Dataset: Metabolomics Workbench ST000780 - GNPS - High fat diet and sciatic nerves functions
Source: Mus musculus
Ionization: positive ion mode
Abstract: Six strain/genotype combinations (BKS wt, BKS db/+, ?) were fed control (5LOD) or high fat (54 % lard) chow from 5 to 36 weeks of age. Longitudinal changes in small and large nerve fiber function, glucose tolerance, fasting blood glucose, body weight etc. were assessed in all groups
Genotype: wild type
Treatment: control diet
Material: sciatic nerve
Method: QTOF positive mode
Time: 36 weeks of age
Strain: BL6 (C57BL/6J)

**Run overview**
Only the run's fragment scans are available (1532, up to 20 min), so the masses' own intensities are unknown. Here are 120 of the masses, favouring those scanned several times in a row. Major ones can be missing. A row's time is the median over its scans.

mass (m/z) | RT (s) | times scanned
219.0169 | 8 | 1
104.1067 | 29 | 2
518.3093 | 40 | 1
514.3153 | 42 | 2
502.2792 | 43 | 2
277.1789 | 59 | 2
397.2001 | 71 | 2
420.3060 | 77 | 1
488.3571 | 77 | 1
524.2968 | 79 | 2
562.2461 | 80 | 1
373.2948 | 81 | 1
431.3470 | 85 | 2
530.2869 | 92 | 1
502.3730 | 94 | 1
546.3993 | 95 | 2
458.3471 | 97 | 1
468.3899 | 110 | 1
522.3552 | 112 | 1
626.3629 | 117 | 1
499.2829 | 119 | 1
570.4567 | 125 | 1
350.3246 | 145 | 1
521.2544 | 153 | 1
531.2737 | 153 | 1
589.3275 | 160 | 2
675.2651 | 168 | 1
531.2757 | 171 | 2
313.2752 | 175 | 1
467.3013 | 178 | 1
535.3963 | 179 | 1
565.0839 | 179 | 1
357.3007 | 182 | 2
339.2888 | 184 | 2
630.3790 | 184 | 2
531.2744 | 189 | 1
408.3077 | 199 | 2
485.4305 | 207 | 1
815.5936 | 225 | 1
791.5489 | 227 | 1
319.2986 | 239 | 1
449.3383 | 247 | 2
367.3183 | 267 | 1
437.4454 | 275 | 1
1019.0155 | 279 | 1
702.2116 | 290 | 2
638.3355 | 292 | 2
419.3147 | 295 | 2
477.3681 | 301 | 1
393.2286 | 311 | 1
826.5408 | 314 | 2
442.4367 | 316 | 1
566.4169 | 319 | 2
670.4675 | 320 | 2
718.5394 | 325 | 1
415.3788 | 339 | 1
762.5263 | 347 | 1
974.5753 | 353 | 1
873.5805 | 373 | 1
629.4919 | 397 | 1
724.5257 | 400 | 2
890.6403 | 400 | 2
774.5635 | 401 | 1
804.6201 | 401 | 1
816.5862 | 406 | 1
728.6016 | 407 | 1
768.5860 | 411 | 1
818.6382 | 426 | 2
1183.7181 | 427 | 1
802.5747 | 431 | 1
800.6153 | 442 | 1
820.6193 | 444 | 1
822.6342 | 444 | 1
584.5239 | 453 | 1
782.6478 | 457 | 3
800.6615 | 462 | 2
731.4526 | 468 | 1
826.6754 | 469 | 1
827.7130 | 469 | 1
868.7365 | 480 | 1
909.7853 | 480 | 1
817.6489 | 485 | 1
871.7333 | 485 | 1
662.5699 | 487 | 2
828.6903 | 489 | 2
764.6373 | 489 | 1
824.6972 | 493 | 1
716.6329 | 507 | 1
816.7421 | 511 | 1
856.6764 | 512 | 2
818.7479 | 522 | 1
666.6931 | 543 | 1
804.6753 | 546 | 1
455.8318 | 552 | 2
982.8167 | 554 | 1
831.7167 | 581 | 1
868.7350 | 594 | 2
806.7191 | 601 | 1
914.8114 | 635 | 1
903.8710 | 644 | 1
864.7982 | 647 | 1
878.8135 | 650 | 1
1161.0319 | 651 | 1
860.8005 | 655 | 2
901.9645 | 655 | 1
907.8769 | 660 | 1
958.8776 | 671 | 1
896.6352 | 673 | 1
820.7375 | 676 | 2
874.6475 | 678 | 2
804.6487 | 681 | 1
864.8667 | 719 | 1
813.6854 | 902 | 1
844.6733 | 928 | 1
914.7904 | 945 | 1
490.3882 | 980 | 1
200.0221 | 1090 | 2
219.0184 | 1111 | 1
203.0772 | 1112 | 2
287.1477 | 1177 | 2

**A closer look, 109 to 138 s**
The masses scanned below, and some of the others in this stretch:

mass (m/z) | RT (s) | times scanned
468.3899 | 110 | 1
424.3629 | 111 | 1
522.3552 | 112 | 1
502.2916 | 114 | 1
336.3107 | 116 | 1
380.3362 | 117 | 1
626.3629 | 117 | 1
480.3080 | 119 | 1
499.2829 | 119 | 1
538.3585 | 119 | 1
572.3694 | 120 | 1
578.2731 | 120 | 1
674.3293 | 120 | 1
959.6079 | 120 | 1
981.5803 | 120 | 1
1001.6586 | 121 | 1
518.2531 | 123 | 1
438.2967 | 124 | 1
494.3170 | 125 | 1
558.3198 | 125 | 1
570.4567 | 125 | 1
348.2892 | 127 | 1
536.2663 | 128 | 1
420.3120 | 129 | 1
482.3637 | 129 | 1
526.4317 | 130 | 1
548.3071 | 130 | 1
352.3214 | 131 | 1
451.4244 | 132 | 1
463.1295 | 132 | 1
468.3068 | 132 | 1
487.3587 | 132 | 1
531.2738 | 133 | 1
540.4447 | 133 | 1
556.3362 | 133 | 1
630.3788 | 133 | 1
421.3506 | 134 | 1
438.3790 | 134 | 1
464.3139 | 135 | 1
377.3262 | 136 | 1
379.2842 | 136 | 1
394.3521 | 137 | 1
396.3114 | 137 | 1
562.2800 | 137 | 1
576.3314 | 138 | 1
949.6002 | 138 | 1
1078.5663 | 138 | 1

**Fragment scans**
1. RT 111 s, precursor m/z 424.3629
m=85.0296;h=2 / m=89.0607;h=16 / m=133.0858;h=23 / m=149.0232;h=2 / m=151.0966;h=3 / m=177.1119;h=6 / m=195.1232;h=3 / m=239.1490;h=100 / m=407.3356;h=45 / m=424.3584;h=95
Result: Precursor loses NH3 to 407.3356. Small ions: 89.0607 C4H9O2+.

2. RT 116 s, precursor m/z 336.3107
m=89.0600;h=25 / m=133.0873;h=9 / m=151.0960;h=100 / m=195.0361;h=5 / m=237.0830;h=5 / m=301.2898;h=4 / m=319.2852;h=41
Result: Likely Triethylene Glycol Monododecyl Ether, CCCCCCCCCCCCOCCOCCOCCO or a close isomer (C18H38O4, [M+NH4]+). (p = 0.80). Likely class: Organooxygen compounds.
Annotated peaks:
  151.0960 = C6H15O4+ (C12H27N lost)
  319.2852 = C18H39O4+ (NH3 lost)

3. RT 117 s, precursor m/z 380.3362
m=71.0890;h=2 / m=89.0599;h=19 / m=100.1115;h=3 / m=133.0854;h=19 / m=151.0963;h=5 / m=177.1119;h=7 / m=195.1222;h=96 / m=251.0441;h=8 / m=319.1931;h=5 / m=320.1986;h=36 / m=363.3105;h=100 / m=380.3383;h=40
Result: Likely 3,6,9,12-Tetraoxatetracosan-1-ol, CCCCCCCCCCCCOCCOCCOCCOCCO or a close isomer (C20H42O5, [M+NH4]+). (p = 0.76). Likely class: Organooxygen compounds.
Annotated peaks:
  151.0963 = C6H15O4+
  195.1222 = C8H19O5+ (C12H27N lost)
  363.3105 = C20H43O5+ (NH3 lost)
  380.3383 = C20H46NO5+ precursor

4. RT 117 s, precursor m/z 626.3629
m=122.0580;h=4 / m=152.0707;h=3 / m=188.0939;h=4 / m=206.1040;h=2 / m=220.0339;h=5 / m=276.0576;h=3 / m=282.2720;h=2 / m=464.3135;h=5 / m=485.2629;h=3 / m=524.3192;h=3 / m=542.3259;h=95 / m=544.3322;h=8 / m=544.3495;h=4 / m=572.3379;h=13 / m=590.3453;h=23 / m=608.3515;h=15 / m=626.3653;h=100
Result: Formula C33H45F2N7O3 ([M+H]+), rings plus double bonds: 14. No structure assigned.
Annotated peaks:
  572.3379 = C31H44F2N5O3+ (C2H2N2 lost)
  590.3453 = C33H42F2N7O+ (2 H2O lost)
  608.3515 = C33H44F2N7O2+ (H2O lost)
  626.3653 = C33H46F2N7O3+ precursor

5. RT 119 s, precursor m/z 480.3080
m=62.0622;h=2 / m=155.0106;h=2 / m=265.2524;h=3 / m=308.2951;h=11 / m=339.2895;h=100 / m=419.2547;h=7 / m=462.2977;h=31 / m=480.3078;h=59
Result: Level 3: LPE 18:1 | C23H46NO7P | [M+H]+.
Annotated peaks:
  308.2951 = C20H38NO+ (C3H9O6P lost)
  339.2895 = C21H39O3+ (C2H8NO4P lost)
  419.2547 = C21H40O6P+ (C2H7NO lost)
  462.2977 = C23H45NO6P+ (H2O lost)
  480.3078 = C23H47NO7P+ precursor

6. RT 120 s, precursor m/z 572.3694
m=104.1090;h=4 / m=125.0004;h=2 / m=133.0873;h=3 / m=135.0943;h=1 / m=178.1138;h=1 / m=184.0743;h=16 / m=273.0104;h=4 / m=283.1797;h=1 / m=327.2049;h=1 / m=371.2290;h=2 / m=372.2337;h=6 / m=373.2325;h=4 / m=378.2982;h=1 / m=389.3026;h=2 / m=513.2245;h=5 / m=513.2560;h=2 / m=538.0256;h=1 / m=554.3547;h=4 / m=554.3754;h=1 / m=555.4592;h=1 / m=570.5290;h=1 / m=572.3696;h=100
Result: C30H55NO7P+; most likely C30H54NO7P as [M+H]+. No structure assigned.

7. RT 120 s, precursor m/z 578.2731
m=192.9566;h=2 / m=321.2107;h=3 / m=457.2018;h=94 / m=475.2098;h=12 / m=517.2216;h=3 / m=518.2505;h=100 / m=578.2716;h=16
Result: Formula candidates: C33H40NO8+, score 0.33.

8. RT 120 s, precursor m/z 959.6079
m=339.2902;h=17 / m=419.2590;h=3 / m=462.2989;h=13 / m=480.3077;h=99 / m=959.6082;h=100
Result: Comes out with scan 5, and the two masses fit one molecule, C23H46NO7P, as [M+H]+ there and [2M+H]+ here. So this ion is probably C46H93N2O14P2+.

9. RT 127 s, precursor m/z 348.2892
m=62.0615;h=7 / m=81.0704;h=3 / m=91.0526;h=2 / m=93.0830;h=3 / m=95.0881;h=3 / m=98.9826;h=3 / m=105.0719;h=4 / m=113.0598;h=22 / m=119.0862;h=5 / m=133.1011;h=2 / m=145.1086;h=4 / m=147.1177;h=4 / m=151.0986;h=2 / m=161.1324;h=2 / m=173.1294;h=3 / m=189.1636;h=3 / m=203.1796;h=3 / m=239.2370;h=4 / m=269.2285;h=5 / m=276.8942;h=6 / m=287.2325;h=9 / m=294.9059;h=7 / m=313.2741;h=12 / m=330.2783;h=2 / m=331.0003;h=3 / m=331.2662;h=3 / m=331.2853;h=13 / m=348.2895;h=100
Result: The ion is C22H38NO2+.

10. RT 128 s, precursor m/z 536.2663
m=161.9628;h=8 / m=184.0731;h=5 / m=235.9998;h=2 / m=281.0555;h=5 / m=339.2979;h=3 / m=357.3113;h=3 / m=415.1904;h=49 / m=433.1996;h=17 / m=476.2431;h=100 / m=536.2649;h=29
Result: Formula candidates: C26H43NNaO7S+, score 0.14.

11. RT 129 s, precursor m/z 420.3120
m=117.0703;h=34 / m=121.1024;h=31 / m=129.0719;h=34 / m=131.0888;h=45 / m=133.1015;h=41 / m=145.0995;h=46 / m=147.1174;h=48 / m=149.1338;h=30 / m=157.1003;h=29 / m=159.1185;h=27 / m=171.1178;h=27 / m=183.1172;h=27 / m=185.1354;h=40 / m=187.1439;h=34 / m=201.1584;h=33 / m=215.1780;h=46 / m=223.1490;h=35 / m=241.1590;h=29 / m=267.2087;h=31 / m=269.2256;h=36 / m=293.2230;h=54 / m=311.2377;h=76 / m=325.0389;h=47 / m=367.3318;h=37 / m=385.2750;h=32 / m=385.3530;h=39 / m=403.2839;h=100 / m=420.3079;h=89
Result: Tentative composition C25H42NO4+. (p = 0.52).
Annotated peaks:
  117.0703 = C9H9+
  121.1024 = C9H13+
  133.1015 = C10H13+
  147.1174 = C11H15+
  149.1338 = C11H17+
  157.1003 = C12H13+
  171.1178 = C13H15+
  183.1172 = C14H15+
  215.1780 = C16H23+
  223.1490 = C17H19+
  269.2256 = C20H29+ (C5H13NO4 lost)
  311.2377 = C22H31O+
  385.2750 = C25H37O3+ (H2O + NH3 lost)
  403.2839 = C25H39O4+ (NH3 lost)
  420.3079 = C25H42NO4+ precursor

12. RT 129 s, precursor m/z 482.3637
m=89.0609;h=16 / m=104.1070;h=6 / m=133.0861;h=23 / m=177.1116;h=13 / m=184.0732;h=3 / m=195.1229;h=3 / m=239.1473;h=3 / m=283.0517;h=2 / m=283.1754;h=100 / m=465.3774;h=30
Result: Small ions: 104.1070 C5H14NO+, 89.0609 C4H9O2+.

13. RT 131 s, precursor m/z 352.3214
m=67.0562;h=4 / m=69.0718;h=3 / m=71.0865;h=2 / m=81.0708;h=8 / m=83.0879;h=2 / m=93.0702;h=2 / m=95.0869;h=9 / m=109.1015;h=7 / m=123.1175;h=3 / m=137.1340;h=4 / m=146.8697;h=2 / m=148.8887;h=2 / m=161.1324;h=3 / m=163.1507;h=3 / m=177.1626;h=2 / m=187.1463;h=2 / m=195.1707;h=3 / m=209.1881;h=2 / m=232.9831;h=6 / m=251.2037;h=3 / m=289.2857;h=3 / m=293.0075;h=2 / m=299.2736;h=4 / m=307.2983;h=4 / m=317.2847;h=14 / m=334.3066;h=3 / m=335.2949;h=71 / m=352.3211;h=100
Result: The ion is C22H42NO2+. (p = 0.99).
Annotated peaks:
  81.0708 = C6H9+
  95.0869 = C7H11+
  109.1015 = C8H13+
  161.1324 = C12H17+
  299.2736 = C22H35+ (2 H2O + NH3 lost)
  307.2983 = C21H39O+ (CH3NO lost)
  317.2847 = C22H37O+ (H2O + NH3 lost)
  335.2949 = C22H39O2+ (NH3 lost)
  352.3211 = C22H42NO2+ precursor

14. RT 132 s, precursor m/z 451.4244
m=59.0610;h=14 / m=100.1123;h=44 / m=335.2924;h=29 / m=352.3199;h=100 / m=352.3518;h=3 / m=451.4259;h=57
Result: Formula candidates: C28H55N2O2+, score 0.85. Top candidate: [M+H]+ of C28H54N2O2. Under C28H55N2O2+: peaks explained: 352.3199 C22H42NO2+, 335.2924 C22H39O2+, 100.1123 C6H14N+, 59.0610 C2H7N2+.

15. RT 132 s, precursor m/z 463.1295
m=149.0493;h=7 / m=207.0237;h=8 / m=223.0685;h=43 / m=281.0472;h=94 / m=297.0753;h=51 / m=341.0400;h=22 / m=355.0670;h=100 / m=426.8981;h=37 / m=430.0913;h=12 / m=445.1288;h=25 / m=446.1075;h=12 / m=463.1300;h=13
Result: Formula candidates: C16H23N4O12+, score 0.14.

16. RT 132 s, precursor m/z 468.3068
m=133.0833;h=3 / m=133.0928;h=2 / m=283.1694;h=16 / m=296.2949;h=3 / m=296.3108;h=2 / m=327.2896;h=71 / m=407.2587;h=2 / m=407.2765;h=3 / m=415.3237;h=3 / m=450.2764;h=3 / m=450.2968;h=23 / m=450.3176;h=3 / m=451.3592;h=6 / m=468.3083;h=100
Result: [M+H]+ of LPE 17:0, C22H46NO7P (rule-based lipid annotation).
Annotated peaks:
  283.1694 = C12H28O5P+ (C10H19NO2 lost)
  296.2949 = C19H38NO+ (C3H9O6P lost)
  327.2896 = C20H39O3+ (C2H8NO4P lost)
  450.2968 = C22H45NO6P+ (H2O lost)
  468.3083 = C22H47NO7P+ precursor

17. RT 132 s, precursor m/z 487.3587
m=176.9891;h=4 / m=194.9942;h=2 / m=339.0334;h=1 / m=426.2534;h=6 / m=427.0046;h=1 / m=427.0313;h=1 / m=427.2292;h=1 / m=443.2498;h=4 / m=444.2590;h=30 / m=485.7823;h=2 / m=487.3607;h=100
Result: Tentative composition C25H52NaO7+. Another ion of the same compound would help confirm this.

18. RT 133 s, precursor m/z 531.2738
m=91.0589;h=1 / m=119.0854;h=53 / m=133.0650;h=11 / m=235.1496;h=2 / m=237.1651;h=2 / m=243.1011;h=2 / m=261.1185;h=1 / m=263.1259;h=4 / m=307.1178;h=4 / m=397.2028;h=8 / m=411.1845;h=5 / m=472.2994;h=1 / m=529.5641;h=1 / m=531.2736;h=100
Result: Tentative composition C33H39O6+. Another ion of the same compound would help confirm this. (p = 0.80).
Annotated peaks:
  119.0854 = C9H11+
  133.0650 = C9H9O+
  235.1496 = C18H19+
  243.1011 = C15H15O3+
  307.1178 = C16H19O6+
  397.2028 = C24H29O5+ (C9H10O lost)
  531.2736 = C33H39O6+ precursor

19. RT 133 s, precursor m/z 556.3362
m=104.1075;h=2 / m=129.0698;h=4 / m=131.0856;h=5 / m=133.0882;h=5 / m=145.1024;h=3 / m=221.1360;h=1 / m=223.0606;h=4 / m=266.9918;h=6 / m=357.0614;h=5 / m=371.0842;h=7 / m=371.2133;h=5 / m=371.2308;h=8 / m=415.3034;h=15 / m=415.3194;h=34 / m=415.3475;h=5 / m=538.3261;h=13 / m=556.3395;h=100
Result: lysophosphatidylethanolamine; LPE 24:5; C29H50NO7P; [M+H]+.
Annotated peaks:
  129.0698 = C10H9+
  131.0856 = C10H11+
  145.1024 = C11H13+
  415.3194 = C27H43O3+ (C2H8NO4P lost)
  538.3261 = C29H49NO6P+ (H2O lost)
  556.3395 = C29H51NO7P+ precursor

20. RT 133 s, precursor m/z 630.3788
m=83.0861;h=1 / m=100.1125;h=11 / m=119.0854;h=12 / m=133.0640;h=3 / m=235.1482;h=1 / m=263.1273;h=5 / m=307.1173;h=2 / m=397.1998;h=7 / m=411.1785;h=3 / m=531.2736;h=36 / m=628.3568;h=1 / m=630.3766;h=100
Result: Small ions: 119.0854 C9H11+, 100.1125 C6H14N+. Formula candidates: C39H52NO6+, score 0.27; C32H57NO9P+, score 0.09.

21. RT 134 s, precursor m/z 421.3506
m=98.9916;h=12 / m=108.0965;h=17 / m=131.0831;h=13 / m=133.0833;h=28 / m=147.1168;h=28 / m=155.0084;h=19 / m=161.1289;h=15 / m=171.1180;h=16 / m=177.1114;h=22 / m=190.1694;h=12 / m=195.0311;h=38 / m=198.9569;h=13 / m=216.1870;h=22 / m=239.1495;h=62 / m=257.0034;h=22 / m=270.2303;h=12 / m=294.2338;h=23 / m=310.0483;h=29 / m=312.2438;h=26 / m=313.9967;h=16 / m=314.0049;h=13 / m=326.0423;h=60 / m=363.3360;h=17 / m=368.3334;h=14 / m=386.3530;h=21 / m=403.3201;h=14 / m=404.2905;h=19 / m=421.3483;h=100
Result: Small ions: 171.1180 C13H15+, 147.1168 C11H15+.

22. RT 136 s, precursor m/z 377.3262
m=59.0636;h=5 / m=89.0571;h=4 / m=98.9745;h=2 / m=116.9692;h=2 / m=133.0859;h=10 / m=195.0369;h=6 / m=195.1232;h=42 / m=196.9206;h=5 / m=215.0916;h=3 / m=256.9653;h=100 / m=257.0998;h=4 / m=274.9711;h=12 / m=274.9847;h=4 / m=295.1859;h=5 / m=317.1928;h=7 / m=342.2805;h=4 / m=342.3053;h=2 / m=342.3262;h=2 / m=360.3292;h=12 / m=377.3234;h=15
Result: Tentative composition C21H45O5+.

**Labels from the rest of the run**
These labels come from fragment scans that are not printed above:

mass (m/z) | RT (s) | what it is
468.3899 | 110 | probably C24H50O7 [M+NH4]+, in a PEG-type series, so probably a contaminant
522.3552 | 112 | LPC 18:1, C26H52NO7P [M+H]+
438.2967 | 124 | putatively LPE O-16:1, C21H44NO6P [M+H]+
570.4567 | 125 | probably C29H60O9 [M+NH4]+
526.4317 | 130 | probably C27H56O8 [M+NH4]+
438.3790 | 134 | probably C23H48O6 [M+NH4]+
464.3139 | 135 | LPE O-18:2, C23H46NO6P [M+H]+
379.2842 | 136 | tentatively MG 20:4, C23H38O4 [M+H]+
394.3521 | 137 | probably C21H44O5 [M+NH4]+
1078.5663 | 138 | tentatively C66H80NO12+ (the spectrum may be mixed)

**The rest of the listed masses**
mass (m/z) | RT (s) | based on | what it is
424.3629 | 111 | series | probably an ethoxylated polymer, one of a series 44.026 Da apart in neutral mass
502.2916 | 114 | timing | probably [M+Na]+ of the molecule that gives 480.3080 (LPE 18:1)
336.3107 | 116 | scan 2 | likely Triethylene Glycol Monododecyl Ether or an isomer, C18H38O4 [M+NH4]+, usually a lab contaminant
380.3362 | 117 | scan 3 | likely 3,6,9,12-Tetraoxatetracosan-1-ol or an isomer, C20H42O5 [M+NH4]+, usually a lab contaminant
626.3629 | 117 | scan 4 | probably C33H45F2N7O3 [M+H]+
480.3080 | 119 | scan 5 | LPE 18:1, C23H46NO7P [M+H]+
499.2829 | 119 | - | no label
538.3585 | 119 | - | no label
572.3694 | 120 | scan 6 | probably C30H54NO7P [M+H]+
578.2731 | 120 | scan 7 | no label
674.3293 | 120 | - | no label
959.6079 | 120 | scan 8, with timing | probably [2M+H]+ of the molecule that gives 480.3080 (LPE 18:1)
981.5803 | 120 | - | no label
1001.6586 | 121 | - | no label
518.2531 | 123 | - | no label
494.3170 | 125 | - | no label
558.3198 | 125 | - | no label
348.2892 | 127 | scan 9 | probably C22H38NO2+
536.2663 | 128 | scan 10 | no label
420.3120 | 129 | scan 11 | tentatively C25H42NO4+
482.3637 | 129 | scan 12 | no label
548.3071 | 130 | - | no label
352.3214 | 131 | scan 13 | C22H42NO2+
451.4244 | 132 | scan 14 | no label
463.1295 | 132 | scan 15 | no label
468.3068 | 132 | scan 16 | LPE 17:0, C22H46NO7P [M+H]+
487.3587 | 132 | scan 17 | tentatively C25H52NaO7+
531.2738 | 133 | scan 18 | tentatively C33H39O6+
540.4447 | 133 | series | probably an ethoxylated polymer, one of a series 44.026 Da apart in neutral mass
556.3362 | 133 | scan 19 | LPE 24:5, C29H50NO7P [M+H]+
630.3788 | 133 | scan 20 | no label
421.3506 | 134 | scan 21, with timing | probably [M+H]+ of the molecule that gives 438.3790 (C23H48O6)
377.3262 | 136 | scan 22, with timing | probably [M+H]+ of the molecule that gives 394.3521 (C21H44O5)
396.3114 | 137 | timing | probably [M+NH4]+ of the molecule that gives 379.2842 (tentatively MG 20:4)
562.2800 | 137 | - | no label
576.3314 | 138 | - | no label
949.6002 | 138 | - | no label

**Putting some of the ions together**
- At 119 s, 3 masses probably come from one molecule, LPE 18:1 (C23H46NO7P): 480.3080 [M+H]+, 502.2916 [M+Na]+ and 959.6079 [2M+H]+.
- At 134 s, 2 masses probably come from one molecule, C23H48O6: 438.3790 [M+NH4]+ and 421.3506 [M+H]+.
- At 136 s, 2 masses probably come from one molecule, tentatively MG 20:4 (C23H38O4): 379.2842 [M+H]+ and 396.3114 [M+NH4]+.
- At 137 s, 2 masses probably come from one molecule, C21H44O5: 394.3521 [M+NH4]+ and 377.3262 [M+H]+.